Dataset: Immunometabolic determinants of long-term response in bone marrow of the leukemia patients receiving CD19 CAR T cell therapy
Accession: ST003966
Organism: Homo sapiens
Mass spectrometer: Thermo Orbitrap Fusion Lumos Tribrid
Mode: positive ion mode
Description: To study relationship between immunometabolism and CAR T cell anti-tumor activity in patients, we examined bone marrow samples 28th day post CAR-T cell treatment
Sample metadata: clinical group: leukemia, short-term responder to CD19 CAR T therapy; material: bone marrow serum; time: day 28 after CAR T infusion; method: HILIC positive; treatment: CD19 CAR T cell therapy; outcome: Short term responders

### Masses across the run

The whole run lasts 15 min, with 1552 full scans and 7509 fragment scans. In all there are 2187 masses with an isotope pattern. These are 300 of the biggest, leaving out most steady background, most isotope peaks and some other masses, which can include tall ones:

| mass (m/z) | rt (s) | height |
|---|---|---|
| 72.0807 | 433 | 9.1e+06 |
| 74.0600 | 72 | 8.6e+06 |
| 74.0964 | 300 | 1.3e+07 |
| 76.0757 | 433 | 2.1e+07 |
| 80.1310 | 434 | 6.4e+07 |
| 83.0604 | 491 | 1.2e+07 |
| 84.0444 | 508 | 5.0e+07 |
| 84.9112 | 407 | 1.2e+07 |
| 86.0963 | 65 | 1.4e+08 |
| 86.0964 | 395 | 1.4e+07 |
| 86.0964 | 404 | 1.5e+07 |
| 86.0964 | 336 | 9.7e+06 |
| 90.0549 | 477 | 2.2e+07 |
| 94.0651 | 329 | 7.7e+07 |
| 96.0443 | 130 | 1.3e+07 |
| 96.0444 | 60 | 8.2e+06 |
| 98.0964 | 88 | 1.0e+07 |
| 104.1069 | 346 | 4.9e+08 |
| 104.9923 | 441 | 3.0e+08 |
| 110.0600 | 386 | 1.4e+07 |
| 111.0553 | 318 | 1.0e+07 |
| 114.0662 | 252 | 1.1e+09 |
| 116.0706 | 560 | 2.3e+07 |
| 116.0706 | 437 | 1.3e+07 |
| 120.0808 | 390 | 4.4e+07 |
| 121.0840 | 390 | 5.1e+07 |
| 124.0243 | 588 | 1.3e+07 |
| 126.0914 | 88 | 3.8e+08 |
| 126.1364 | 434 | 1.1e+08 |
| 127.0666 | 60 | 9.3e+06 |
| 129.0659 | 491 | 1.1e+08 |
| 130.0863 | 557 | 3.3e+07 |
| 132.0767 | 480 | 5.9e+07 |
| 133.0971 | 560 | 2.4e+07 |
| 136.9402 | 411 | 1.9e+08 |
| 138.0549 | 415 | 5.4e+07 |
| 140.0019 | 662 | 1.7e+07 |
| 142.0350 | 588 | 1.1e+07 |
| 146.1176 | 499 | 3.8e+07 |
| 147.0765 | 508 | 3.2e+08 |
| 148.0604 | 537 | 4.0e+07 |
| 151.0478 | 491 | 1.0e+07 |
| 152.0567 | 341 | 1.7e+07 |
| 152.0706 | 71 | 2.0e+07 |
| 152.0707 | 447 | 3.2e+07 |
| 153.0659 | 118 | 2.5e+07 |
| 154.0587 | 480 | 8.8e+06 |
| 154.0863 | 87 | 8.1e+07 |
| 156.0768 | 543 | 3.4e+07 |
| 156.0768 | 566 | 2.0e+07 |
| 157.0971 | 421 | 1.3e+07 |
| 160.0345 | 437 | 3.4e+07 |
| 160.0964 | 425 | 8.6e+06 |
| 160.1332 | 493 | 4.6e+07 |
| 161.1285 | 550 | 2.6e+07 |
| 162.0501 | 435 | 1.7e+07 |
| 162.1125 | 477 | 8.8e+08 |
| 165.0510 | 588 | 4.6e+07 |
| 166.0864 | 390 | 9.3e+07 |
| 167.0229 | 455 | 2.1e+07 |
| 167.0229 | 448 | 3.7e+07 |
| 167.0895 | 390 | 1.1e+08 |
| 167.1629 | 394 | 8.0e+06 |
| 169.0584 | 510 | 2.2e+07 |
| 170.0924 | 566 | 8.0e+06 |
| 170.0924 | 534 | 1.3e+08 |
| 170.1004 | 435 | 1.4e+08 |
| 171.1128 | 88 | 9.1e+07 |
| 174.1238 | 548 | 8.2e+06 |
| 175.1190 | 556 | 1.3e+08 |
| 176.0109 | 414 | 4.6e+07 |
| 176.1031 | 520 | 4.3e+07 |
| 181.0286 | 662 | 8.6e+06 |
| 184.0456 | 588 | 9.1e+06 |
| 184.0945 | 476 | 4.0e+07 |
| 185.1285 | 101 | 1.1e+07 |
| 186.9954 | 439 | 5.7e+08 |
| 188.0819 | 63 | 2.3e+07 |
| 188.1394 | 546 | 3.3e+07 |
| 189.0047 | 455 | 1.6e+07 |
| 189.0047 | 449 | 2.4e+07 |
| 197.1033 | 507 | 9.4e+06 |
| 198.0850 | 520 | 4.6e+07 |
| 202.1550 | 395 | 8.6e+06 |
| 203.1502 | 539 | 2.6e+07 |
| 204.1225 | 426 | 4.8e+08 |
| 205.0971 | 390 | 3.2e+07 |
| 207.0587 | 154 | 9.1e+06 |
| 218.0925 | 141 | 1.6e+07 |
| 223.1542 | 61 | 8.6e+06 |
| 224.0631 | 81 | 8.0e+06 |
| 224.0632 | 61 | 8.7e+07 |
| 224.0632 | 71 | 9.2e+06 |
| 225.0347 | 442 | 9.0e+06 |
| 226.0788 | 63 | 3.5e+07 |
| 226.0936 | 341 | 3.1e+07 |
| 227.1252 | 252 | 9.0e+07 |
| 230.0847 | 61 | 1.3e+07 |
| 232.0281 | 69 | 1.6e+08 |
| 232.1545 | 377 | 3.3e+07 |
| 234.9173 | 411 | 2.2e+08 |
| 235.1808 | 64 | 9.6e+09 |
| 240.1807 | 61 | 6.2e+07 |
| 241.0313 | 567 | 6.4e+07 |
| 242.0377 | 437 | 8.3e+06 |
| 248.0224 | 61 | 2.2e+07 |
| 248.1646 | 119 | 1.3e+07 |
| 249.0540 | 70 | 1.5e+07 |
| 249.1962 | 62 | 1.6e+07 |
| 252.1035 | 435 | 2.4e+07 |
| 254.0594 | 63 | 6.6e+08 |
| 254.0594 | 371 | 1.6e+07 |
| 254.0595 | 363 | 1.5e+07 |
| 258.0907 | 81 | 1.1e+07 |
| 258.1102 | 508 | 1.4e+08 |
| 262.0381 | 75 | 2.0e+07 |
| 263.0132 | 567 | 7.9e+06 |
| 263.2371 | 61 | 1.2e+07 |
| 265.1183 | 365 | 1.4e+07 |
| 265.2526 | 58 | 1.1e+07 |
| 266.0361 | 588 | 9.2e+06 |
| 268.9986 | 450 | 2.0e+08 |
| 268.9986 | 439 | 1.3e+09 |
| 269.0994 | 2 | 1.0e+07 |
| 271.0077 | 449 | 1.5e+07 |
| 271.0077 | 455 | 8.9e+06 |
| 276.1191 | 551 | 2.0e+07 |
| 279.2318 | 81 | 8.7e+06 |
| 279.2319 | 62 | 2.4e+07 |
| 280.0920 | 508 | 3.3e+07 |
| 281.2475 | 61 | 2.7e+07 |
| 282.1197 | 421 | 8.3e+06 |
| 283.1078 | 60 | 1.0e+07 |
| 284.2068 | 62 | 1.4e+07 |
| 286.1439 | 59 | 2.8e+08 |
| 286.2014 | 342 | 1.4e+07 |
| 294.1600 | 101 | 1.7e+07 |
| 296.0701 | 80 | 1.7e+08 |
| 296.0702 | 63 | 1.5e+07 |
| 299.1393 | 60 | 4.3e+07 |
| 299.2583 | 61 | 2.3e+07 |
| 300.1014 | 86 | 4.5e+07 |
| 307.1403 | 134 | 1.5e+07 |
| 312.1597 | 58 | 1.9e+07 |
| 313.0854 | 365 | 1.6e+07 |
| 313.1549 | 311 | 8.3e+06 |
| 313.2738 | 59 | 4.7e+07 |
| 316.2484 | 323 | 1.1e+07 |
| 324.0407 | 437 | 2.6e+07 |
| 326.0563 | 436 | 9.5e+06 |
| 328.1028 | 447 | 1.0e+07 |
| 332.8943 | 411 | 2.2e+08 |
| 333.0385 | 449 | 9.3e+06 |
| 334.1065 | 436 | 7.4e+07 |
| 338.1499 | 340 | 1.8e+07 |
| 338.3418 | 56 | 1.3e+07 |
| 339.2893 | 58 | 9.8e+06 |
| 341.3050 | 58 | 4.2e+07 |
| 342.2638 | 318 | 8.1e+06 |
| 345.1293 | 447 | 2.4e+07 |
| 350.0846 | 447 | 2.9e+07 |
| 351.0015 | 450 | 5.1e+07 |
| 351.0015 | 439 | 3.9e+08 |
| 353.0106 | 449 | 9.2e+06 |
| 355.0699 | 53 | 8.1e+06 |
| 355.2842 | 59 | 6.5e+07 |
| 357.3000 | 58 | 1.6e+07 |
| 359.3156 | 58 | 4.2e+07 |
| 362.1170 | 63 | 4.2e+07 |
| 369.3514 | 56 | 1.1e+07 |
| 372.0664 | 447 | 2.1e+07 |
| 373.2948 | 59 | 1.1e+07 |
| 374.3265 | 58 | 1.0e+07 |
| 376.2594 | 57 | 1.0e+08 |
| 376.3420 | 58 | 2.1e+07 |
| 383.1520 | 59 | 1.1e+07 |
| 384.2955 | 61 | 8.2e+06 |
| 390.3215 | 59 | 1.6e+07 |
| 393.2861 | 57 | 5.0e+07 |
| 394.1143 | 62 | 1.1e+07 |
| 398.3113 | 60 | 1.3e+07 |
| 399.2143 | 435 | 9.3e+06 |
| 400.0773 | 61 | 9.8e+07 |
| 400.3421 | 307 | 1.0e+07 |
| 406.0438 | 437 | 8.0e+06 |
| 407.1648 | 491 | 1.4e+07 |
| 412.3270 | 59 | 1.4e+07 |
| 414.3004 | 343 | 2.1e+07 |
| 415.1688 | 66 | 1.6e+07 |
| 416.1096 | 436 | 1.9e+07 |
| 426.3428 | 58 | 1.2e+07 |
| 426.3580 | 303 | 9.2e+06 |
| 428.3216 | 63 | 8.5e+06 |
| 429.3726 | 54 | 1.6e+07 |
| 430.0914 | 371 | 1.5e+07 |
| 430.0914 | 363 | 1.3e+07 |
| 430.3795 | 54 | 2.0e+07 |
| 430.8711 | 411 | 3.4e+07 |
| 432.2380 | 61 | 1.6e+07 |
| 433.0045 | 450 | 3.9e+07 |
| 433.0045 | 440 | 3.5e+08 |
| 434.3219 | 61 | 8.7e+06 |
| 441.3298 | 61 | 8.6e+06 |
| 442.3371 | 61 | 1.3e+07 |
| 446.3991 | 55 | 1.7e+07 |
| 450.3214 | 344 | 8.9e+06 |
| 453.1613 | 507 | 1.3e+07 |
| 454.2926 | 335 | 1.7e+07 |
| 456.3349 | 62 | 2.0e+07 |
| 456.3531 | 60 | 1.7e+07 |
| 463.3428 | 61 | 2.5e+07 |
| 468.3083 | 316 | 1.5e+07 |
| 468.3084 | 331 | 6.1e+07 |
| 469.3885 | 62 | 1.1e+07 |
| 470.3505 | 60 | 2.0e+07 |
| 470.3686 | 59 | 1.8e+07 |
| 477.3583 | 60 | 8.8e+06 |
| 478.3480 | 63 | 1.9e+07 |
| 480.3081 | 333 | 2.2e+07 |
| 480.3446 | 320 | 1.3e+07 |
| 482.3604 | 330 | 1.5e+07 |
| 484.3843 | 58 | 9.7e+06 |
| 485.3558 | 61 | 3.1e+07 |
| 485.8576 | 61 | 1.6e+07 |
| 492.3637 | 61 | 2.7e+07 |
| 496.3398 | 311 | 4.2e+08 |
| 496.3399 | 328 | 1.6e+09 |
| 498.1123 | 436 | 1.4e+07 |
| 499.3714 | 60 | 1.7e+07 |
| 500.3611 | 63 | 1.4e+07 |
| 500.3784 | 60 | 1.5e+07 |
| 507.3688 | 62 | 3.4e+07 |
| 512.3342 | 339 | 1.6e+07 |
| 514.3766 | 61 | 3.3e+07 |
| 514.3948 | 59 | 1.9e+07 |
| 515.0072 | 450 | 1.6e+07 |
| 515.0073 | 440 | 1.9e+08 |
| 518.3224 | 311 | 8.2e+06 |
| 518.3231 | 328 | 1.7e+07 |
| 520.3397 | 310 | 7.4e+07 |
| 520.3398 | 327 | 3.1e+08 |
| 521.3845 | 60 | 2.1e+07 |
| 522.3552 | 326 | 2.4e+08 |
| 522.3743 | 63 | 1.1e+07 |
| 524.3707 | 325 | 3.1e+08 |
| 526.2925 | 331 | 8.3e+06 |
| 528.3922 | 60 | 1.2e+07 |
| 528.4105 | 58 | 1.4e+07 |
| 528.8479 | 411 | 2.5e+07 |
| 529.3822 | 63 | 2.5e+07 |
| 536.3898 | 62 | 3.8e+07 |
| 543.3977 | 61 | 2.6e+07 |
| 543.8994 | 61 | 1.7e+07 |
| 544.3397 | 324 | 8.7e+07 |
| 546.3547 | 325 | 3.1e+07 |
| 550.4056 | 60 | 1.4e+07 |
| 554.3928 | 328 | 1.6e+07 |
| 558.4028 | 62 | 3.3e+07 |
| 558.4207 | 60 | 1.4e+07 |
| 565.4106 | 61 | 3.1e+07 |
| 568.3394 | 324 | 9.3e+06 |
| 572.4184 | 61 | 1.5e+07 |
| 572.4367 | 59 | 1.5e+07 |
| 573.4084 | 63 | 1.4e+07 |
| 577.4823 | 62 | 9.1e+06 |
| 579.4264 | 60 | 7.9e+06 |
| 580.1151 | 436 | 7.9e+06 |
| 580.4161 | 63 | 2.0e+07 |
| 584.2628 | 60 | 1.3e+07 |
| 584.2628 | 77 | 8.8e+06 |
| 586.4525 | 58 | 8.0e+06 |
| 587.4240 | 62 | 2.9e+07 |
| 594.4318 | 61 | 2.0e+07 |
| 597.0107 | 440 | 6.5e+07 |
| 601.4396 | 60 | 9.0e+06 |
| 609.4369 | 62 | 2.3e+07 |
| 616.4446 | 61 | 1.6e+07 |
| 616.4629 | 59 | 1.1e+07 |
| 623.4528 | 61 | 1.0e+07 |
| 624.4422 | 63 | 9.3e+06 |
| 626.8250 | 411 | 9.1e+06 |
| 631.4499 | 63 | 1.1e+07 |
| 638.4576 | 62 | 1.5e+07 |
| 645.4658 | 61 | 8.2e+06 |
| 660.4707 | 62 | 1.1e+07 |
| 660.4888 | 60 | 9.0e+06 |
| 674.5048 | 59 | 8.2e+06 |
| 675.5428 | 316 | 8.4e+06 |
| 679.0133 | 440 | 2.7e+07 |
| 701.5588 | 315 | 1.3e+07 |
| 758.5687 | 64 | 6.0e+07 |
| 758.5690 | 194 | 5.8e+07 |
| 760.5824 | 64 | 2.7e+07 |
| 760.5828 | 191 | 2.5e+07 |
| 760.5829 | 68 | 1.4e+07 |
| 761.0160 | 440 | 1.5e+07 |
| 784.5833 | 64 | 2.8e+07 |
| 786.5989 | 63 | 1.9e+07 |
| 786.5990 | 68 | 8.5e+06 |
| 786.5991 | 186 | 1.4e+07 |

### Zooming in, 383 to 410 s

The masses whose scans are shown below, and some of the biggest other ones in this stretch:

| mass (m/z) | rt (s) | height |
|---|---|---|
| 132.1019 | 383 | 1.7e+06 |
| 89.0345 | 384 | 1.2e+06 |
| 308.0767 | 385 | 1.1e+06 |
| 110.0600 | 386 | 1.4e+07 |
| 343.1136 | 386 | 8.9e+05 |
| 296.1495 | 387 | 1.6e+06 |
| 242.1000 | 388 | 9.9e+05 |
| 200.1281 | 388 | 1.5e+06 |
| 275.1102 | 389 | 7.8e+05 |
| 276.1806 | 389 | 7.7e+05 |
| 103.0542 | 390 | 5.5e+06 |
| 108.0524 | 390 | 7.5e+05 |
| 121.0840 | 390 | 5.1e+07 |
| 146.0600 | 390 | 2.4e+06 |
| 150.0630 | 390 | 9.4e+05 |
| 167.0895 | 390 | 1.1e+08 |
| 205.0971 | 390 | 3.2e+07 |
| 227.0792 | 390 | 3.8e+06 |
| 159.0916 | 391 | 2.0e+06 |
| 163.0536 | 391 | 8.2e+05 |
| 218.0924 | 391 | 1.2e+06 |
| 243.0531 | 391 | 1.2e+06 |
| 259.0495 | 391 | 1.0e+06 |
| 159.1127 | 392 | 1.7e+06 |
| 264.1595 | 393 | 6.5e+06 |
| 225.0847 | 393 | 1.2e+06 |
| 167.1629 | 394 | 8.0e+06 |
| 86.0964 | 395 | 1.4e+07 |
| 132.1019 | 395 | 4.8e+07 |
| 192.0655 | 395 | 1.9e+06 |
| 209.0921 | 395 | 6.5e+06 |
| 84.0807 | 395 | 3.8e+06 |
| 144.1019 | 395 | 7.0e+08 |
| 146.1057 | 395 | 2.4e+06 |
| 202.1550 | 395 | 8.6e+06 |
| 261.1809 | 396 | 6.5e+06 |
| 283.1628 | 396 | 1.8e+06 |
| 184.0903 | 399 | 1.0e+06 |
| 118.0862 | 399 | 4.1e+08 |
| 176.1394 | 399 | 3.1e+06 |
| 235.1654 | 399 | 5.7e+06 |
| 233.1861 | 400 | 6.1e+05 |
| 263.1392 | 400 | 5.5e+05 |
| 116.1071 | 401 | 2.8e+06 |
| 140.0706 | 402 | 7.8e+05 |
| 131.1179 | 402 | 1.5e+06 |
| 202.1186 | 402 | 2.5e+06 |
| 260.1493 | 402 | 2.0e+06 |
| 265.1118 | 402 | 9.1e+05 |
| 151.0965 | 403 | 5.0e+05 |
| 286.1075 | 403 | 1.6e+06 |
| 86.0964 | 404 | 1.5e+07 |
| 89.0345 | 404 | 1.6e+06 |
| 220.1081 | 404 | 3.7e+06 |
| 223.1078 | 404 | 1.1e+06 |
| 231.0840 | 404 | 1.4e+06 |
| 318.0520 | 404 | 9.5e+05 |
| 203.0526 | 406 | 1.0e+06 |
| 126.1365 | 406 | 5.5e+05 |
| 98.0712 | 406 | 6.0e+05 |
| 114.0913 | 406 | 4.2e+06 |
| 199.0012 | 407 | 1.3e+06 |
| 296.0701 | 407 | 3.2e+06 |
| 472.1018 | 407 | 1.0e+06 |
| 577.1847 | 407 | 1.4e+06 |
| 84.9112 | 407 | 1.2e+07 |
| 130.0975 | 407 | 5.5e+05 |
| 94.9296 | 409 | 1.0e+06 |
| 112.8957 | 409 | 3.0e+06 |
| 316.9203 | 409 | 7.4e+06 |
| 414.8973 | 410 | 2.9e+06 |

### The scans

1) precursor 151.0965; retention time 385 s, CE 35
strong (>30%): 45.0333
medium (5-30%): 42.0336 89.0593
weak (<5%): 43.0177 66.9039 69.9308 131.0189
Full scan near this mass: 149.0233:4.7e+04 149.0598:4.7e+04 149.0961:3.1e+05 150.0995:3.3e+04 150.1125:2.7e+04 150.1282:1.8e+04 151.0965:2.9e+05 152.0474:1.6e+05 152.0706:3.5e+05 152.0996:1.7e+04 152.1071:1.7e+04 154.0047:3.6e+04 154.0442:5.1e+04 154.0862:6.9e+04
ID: [M+H]+ of C6H14O4, probably Triethylene glycol, OCCOCCOCCO. Likely class: Organooxygen compounds.
Peaks:
45.0333 C2H5O+
89.0593 C4H9O2+ from *CCOCCO
Candidates for C6H14O4 [M+H]+, with the chance of each:
77% Triethylene glycol, OCCOCCOCCO
23% not listed

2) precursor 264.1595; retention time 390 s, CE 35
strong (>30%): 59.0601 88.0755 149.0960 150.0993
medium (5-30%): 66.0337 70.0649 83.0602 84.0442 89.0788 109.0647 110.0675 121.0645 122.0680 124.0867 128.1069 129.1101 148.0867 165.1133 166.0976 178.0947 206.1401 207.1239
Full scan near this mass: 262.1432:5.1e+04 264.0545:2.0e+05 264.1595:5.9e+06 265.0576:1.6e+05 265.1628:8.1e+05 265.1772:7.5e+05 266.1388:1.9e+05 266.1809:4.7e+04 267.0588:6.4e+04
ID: Ion formula probably C15H22NO3+. Some main peaks are unassigned, so the spectrum may be mixed.

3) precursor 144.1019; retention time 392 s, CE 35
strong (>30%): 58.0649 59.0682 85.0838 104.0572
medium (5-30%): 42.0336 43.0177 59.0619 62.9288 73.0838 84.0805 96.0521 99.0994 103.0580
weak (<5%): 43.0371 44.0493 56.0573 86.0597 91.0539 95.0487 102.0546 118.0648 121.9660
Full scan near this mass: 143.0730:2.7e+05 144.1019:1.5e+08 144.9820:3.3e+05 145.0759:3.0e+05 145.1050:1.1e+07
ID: Composition C7H14NO2+; not identified further. Some main peaks are unassigned, so the spectrum may be mixed.

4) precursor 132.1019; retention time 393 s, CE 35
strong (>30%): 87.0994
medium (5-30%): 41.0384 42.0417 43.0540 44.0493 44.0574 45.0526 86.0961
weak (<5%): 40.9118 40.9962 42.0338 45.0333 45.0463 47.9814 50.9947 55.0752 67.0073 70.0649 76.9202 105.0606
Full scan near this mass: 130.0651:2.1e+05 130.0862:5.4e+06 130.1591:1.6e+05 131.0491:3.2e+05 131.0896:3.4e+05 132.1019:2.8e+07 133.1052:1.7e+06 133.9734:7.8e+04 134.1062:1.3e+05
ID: Composition C6H14NO2+; not identified further. Some main peaks are unassigned, so the spectrum may be mixed.

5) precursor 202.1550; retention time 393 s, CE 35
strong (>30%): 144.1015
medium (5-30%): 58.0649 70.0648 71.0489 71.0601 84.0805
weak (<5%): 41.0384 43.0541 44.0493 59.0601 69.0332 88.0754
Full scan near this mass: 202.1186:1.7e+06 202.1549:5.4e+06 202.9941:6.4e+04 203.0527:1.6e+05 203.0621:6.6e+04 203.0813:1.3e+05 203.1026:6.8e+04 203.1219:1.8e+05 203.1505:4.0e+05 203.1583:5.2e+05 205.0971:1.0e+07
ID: C9H20N3O2+; most likely C9H19N3O2 as [M+H]+. No structure assigned.
Peaks:
58.0649 C3H8N+
70.0648 C4H8N+
71.0489 C4H7O+
71.0601 C3H7N2+
84.0805 C5H10N+
144.1015 C7H14NO2+ loss of C2H6N2

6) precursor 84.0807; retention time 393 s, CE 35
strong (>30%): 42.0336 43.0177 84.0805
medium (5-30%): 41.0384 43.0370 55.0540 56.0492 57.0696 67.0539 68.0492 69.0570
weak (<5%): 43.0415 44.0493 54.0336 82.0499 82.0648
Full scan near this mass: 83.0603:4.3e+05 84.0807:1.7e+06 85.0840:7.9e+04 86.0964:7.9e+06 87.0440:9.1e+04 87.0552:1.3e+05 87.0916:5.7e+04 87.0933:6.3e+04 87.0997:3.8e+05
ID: Comes out with scan 3, which has this ion among its fragments, so it may be a piece formed before the scan. From this scan alone: Ion formula probably C5H10N+. May be an in-source fragment.
Peaks:
41.0384 C3H5+ loss of C2H5N
42.0336 C2H4N+ loss of C3H6
44.0493 C2H6N+ loss of C3H4
55.0540 C4H7+ loss of CH3N
56.0492 C3H6N+ loss of C2H4
57.0696 C4H9+ loss of HCN
67.0539 C5H7+ loss of NH3
68.0492 C4H6N+ loss of CH4
84.0805 precursor

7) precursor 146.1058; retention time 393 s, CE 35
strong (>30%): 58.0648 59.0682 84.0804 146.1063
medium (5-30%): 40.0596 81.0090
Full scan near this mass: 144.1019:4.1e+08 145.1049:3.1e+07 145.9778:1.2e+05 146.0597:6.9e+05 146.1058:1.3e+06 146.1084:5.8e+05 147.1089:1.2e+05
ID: By mass alone: 84.0804 C5H10N+. Possible markers: 84.0804 (lysine or pipecolate immonium). No formula scored well. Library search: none. The spectrum may be mixed.

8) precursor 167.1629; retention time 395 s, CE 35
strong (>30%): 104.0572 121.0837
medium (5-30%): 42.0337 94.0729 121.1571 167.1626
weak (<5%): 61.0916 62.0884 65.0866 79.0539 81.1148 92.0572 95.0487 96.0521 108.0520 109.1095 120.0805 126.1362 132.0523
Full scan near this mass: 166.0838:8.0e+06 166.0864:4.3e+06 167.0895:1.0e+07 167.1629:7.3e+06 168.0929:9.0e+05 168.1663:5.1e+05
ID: No formula scored well. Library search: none. The spectrum may be mixed.

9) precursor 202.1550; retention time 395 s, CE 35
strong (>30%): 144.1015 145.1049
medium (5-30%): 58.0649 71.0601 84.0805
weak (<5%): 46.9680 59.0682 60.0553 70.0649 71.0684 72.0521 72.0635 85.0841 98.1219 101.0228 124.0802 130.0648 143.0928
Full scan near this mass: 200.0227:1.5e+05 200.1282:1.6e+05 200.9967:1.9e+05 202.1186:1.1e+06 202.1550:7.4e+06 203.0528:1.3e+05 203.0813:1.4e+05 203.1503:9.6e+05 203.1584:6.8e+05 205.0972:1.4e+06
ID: C9H20N3O2+; most likely C9H19N3O2 as [M+H]+. No structure assigned. This scan alone may not settle the call.
Peaks:
58.0649 C3H8N+
71.0601 C3H7N2+
84.0805 C5H10N+
144.1015 C7H14NO2+ loss of C2H6N2

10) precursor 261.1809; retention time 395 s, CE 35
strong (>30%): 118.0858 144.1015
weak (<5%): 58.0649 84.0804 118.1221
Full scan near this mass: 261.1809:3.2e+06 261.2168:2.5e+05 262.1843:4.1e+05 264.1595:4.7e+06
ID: Ion formula probably C12H25N2O4+.
Peaks:
118.0858 C5H12NO2+
144.1015 C7H14NO2+

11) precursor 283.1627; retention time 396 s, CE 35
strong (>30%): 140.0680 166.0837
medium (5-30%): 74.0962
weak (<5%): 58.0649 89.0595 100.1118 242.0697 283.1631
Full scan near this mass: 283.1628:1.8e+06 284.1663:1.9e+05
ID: Composition C12H24N2NaO4+; not identified further. Another ion of the same compound would help confirm this.
Peaks:
74.0962 C4H12N+
140.0680 C5H11NNaO2+
166.0837 C7H13NNaO2+
283.1631 precursor

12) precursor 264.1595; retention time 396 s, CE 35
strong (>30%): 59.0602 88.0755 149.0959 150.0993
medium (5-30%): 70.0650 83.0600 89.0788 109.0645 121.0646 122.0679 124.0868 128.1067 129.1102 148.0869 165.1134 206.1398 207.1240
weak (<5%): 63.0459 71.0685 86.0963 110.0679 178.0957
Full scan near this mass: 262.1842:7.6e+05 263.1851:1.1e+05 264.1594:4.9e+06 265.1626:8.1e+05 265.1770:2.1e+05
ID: C15H22NO3+; most likely C15H21NO3 as [M+H]+. No structure assigned. Some main peaks are unassigned, so the spectrum may be mixed.

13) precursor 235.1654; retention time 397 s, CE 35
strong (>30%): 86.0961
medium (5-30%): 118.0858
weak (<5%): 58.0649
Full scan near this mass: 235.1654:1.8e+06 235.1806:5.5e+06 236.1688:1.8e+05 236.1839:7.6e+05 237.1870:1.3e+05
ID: Composition C10H23N2O4+; not identified further. Likely class: Carboxylic acids and derivatives.
Peaks:
58.0649 C3H8N+
86.0961 C5H12N+
118.0858 C5H12NO2+
Candidates for C5H11NO2 [2M+H]+, with the chance of each:
7% VALINE, CC(C)C(N)C(=O)O
4% Norvaline, CCCC(N)C(=O)O
89% not listed

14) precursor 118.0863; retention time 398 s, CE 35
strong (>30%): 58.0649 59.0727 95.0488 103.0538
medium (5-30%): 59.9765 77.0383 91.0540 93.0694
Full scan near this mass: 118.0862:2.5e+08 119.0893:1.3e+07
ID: Composition C5H12NO2+; not identified further. Some main peaks are unassigned, so the spectrum may be mixed.

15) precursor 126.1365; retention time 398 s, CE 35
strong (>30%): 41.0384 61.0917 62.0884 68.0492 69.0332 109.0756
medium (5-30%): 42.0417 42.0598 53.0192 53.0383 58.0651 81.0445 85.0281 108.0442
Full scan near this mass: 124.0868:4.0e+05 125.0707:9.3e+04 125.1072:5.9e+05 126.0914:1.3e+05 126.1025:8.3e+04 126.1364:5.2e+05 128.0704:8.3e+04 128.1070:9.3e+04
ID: No formula scored well. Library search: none.

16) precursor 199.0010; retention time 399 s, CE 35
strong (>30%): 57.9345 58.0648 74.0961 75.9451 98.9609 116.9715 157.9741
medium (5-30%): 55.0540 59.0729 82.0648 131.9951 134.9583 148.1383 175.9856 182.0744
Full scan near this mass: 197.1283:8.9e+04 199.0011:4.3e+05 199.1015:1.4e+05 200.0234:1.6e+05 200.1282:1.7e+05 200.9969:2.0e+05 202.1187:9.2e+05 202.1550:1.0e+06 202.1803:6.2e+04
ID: Reads as inorganic or metal-containing ion.

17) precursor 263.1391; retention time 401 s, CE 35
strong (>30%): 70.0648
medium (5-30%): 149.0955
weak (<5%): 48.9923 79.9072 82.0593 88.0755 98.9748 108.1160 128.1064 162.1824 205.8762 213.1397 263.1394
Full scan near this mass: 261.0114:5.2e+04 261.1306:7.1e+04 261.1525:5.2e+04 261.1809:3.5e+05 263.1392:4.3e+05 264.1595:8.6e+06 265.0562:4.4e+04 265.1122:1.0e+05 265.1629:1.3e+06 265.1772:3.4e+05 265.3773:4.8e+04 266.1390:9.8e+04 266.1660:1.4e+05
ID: Ion formula probably C14H19N2O3+.
Peaks:
70.0648 C4H8N+
149.0955 C10H13O+
263.1394 precursor

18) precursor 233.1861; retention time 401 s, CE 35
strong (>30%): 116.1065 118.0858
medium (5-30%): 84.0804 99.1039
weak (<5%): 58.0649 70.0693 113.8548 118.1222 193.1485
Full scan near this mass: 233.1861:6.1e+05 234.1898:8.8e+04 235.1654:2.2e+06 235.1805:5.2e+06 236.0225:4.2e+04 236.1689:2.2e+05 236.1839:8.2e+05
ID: Ion formula probably C11H25N2O3+.
Peaks:
84.0804 C5H10N+
116.1065 C6H14NO+
118.0858 C5H12NO2+
118.1222 C6H16NO+

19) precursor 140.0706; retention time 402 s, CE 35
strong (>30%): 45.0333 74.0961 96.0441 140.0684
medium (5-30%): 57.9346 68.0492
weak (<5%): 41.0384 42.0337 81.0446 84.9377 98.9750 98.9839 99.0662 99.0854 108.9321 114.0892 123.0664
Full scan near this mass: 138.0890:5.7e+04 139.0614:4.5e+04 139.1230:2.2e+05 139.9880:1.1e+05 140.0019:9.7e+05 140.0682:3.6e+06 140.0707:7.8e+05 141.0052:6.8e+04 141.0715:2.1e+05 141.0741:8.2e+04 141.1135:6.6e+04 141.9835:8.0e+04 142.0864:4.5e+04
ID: By mass alone: 96.0441 C5H6NO+, 74.0961 C4H12N+, 68.0492 C4H6N+, 45.0333 C2H5O+. No formula scored well. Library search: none.

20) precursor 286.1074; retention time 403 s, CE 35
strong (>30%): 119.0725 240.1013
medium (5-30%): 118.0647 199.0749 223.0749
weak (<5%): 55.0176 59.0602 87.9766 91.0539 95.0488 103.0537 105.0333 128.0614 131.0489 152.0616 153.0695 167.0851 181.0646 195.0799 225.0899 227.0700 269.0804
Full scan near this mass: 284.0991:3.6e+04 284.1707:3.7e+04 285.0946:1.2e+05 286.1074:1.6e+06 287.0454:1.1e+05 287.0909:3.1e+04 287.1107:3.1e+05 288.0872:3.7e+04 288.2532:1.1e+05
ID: C16H16NO4+; most likely C16H15NO4 as [M+H]+. No structure assigned.
Peaks:
91.0539 C7H7+
118.0647 C8H8N+
119.0725 C8H9N+•
199.0749 C13H11O2+ loss of C3H5NO2
223.0749 C15H11O2+ loss of CH5NO2
227.0700 C14H11O3+ loss of C2H5NO
240.1013 C15H14NO2+ loss of CH2O2
Candidates for C16H15NO4 [M+H]+, with the chance of each:
18% NC(Cc1ccc(Oc2ccc(C=O)cc2)cc1)C(=O)O (in silico)
82% not listed

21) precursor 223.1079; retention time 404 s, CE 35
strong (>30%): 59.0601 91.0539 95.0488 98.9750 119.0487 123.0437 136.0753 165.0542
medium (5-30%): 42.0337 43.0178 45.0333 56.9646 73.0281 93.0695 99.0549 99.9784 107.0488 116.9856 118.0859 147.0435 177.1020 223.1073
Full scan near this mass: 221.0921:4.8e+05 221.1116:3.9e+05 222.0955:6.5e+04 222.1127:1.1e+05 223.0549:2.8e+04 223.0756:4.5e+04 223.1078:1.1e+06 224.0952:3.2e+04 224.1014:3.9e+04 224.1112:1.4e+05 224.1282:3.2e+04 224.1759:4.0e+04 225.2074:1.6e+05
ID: C11H15N2O3+; most likely C11H14N2O3 as [M+H]+. No structure assigned. Likely class: Carboxylic acids and derivatives.
Peaks:
42.0337 C2H4N+
43.0178 C2H3O+
45.0333 C2H5O+
59.0601 C2H7N2+
73.0281 C3H5O2+
91.0539 C7H7+
93.0695 C7H9+
95.0488 C6H7O+
99.0549 C4H7N2O+
107.0488 C7H7O+
118.0859 C5H12NO2+
119.0487 C8H7O+
123.0437 C7H7O2+
136.0753 C8H10NO+ loss of C3H5NO2
147.0435 C9H7O2+ loss of C2H8N2O
165.0542 C9H9O3+ loss of C2H6N2
177.1020 C10H13N2O+ loss of CH2O2
223.1073 precursor
Candidates for C11H14N2O3 [M+H]+, with the chance of each:
18% CC(N)=NC(Cc1ccc(O)cc1)C(=O)O (in silico)
82% not listed

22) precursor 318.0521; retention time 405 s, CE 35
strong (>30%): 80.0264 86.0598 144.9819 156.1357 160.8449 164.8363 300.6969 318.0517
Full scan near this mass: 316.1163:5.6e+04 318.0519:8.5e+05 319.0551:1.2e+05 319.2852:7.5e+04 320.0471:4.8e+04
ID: Composition C12H13N3NaO4S+; not identified further. Another ion of the same compound would help confirm this.

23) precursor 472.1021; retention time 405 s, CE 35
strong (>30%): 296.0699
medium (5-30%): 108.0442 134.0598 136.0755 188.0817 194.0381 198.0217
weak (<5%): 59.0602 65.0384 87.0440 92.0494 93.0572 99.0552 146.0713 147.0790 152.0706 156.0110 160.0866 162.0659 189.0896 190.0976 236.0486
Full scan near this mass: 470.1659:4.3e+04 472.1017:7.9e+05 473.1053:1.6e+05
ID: C18H22N3O10S+; most likely C18H21N3O10S as [M+H]+. No structure assigned.
Peaks:
99.0552 C4H7N2O+
108.0442 C6H6NO+
134.0598 C8H8NO+
136.0755 C8H10NO+
160.0866 C9H10N3+
162.0659 C8H8N3O+
188.0817 C10H10N3O+
194.0381 C8H8N3OS+
198.0217 C8H8NO3S+
Candidates for C18H21N3O10S [M+H]+, with the chance of each:
18% CC(=O)Nc1ccc(S(=O)(=O)N(c2cc(C)on2)C2OC(C(=O)O)C(O)C(O)C2O)cc1 (in silico)
3% CC(=O)Nc1ccc(S(=O)(=O)Nc2cc(CC3OC(C(=O)O)C(O)C(O)C3O)on2)cc1 (in silico)
79% not listed

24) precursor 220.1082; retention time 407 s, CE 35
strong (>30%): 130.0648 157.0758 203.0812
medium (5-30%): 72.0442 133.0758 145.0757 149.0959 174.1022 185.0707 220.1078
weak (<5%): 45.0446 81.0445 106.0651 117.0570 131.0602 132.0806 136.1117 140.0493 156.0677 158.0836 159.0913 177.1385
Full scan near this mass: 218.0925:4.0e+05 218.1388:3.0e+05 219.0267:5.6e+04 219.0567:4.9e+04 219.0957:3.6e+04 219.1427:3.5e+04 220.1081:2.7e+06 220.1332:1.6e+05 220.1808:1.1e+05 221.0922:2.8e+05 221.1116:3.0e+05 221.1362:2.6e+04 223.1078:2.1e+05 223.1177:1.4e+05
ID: C11H14N3O2+; most likely C11H13N3O2 as [M+H]+. No structure assigned.
Peaks:
72.0442 C3H6NO+
130.0648 C9H8N+ loss of C2H6N2O2
131.0602 C8H7N2+ loss of C3H7NO2
133.0758 C8H9N2+ loss of C3H5NO2
136.1117 C9H14N+ loss of C2N2O2
145.0757 C9H9N2+ loss of C2H5NO2
149.0959 C10H13O+ loss of CHN3O
157.0758 C10H9N2+ loss of CH5NO2
174.1022 C10H12N3+ loss of CH2O2
185.0707 C11H9N2O+ loss of H2O + NH3
203.0812 C11H11N2O2+ loss of NH3
220.1078 precursor

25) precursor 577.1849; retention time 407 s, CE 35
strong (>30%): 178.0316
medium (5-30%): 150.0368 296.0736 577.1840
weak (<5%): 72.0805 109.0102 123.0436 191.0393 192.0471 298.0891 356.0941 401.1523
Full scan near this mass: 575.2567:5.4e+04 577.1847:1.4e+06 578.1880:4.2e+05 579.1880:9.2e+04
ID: C27H33N2O10S+; most likely C27H32N2O10S as [M+H]+. No structure assigned.
Peaks:
150.0368 C8H8NS+
178.0316 C9H8NOS+
296.0736 C17H14NO2S+
401.1523 C21H25N2O4S+
577.1840 precursor
Candidates for C27H32N2O10S [M+H]+, with the chance of each:
21% CC(=O)OC1C(=O)N(CCN(C)C)c2ccccc2SC1c1ccc(OC2OC(C(=O)O)C(O)C(O)C2O)cc1 (in silico)
79% not listed

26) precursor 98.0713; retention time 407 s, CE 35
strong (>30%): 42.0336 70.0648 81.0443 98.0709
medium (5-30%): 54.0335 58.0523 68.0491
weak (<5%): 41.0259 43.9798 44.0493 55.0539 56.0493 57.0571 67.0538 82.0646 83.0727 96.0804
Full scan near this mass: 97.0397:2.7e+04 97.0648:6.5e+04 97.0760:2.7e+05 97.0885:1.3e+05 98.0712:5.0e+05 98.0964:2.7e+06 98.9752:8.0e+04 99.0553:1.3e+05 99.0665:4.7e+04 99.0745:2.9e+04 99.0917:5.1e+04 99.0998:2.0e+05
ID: C4H8N3+; most likely C4H7N3 as [M+H]+. No structure assigned. The spectrum may be mixed.
Peaks:
42.0336 C2H4N+ loss of C2H4N2
54.0335 C3H4N+ loss of CH4N2
81.0443 C4H5N2+ loss of NH3
98.0709 precursor
Candidates for C4H7N3 [M+H]+, with the chance of each:
20% 3-cyanopropanimidamide, N#CCCC(=N)N
80% not listed

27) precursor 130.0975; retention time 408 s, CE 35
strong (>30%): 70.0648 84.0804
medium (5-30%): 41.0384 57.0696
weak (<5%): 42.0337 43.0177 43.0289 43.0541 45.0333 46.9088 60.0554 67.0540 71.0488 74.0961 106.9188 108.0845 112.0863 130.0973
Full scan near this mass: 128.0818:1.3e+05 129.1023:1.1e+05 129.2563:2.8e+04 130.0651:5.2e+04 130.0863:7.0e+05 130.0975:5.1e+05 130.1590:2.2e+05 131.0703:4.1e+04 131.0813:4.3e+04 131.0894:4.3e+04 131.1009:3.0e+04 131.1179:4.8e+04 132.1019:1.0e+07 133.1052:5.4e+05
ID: Composition C5H12N3O+; not identified further.
Peaks:
41.0384 C3H5+ loss of C2H7N3O
57.0696 C4H9+ loss of CH3N3O
70.0648 C4H8N+ loss of CH4N2O
71.0488 C4H7O+ loss of CH5N3
130.0973 precursor
Candidates for C5H11N3O [M+H]+, with the chance of each:
9% 4-guanidinobutanal, N=C(N)NCCCC=O
4% 2-hydroxypyrrolidine-1-carboximidamide, N=C(N)N1CCCC1O
87% not listed

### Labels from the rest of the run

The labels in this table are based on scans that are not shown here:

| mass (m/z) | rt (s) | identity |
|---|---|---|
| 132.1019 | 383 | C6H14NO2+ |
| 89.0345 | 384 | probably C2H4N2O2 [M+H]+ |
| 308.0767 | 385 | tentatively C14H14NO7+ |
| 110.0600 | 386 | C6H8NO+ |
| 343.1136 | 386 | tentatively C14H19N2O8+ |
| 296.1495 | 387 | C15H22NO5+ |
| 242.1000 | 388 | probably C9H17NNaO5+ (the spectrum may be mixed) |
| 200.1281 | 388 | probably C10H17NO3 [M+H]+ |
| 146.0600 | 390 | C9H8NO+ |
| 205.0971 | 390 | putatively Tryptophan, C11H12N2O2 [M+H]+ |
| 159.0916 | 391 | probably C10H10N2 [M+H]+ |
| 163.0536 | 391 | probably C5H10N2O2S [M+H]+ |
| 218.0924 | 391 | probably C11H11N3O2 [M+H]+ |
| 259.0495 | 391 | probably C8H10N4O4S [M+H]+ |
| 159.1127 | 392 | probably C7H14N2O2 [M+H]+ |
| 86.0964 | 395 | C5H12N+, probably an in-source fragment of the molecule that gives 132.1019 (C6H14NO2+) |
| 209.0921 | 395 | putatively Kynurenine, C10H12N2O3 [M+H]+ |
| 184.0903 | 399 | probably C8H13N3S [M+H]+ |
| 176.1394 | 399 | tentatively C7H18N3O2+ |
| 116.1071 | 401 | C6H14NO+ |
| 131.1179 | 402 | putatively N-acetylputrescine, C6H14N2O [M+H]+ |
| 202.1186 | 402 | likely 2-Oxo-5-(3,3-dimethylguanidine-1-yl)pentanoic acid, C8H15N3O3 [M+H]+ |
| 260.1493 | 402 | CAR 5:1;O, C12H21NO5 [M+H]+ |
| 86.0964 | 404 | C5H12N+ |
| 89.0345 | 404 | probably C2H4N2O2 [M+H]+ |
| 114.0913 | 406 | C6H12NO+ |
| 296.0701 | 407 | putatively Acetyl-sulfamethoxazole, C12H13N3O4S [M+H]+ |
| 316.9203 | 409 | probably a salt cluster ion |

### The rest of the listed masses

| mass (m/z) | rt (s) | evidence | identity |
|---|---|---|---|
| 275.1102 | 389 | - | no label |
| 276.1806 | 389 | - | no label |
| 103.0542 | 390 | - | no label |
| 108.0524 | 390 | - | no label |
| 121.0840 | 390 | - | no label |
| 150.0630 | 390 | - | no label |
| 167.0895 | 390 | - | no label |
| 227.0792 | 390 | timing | probably [M+Na]+ of the molecule that gives 205.0971 (putatively Tryptophan) |
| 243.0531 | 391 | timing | probably [M+K]+ of the molecule that gives 205.0971 (putatively Tryptophan) |
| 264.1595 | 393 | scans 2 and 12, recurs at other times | probably C15H21NO3 [M+H]+ (the spectrum may be mixed) (perhaps background, or a peak's tail) |
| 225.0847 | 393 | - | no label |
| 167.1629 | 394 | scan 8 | no label |
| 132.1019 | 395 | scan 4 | probably C6H14NO2+ (the spectrum may be mixed) |
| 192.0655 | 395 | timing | probably [M+H-NH3]+ of the molecule that gives 209.0921 (putatively Kynurenine) |
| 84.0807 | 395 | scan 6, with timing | C5H10N+, probably an in-source fragment of the molecule that gives 144.1019 (C7H14NO2+) |
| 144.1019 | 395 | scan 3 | probably C7H14NO2+ (the spectrum may be mixed) |
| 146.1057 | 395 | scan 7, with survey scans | probably an isotope peak of 144.1019 |
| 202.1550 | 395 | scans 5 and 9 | probably C9H19N3O2 [M+H]+ |
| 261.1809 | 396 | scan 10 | tentatively C12H25N2O4+ |
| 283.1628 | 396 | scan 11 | probably C12H24N2NaO4+ |
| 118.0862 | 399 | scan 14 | probably C5H12NO2+ (the spectrum may be mixed) |
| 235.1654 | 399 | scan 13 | C10H23N2O4+ |
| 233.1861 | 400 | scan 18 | tentatively C11H25N2O3+ |
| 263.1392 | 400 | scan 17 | tentatively C14H19N2O3+ |
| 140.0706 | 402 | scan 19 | no label |
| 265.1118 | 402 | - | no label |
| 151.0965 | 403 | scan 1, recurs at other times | likely Triethylene glycol, C6H14O4 [M+H]+, usually a lab contaminant (perhaps background, or a peak's tail) |
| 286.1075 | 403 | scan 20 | probably C16H15NO4 [M+H]+ |
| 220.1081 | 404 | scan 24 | probably C11H13N3O2 [M+H]+ |
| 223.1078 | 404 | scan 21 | probably C11H14N2O3 [M+H]+ |
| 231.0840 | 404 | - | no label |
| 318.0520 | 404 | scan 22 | probably C12H13N3NaO4S+ |
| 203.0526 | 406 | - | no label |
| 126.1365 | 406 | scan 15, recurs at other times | no label (perhaps background, or a peak's tail) |
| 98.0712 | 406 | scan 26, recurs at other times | probably C4H7N3 [M+H]+ (the spectrum may be mixed) (perhaps background, or a peak's tail) |
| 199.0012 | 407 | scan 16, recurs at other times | probably an inorganic or metal-containing ion (perhaps background, or a peak's tail) |
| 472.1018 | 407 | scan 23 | probably C18H21N3O10S [M+H]+ |
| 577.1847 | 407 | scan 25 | probably C27H32N2O10S [M+H]+ |
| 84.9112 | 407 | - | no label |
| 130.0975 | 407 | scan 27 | C5H12N3O+ |
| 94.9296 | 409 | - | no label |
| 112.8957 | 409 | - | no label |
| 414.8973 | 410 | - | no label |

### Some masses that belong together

- At 390 s, 3 masses probably come from one molecule, putatively Tryptophan (C11H12N2O2): 205.0971 [M+H]+, 227.0792 [M+Na]+ and 243.0531 [M+K]+.
- At 395 s, 2 masses probably come from one molecule, putatively Kynurenine (C10H12N2O3): 209.0921 [M+H]+ and 192.0655 [M+H-NH3]+.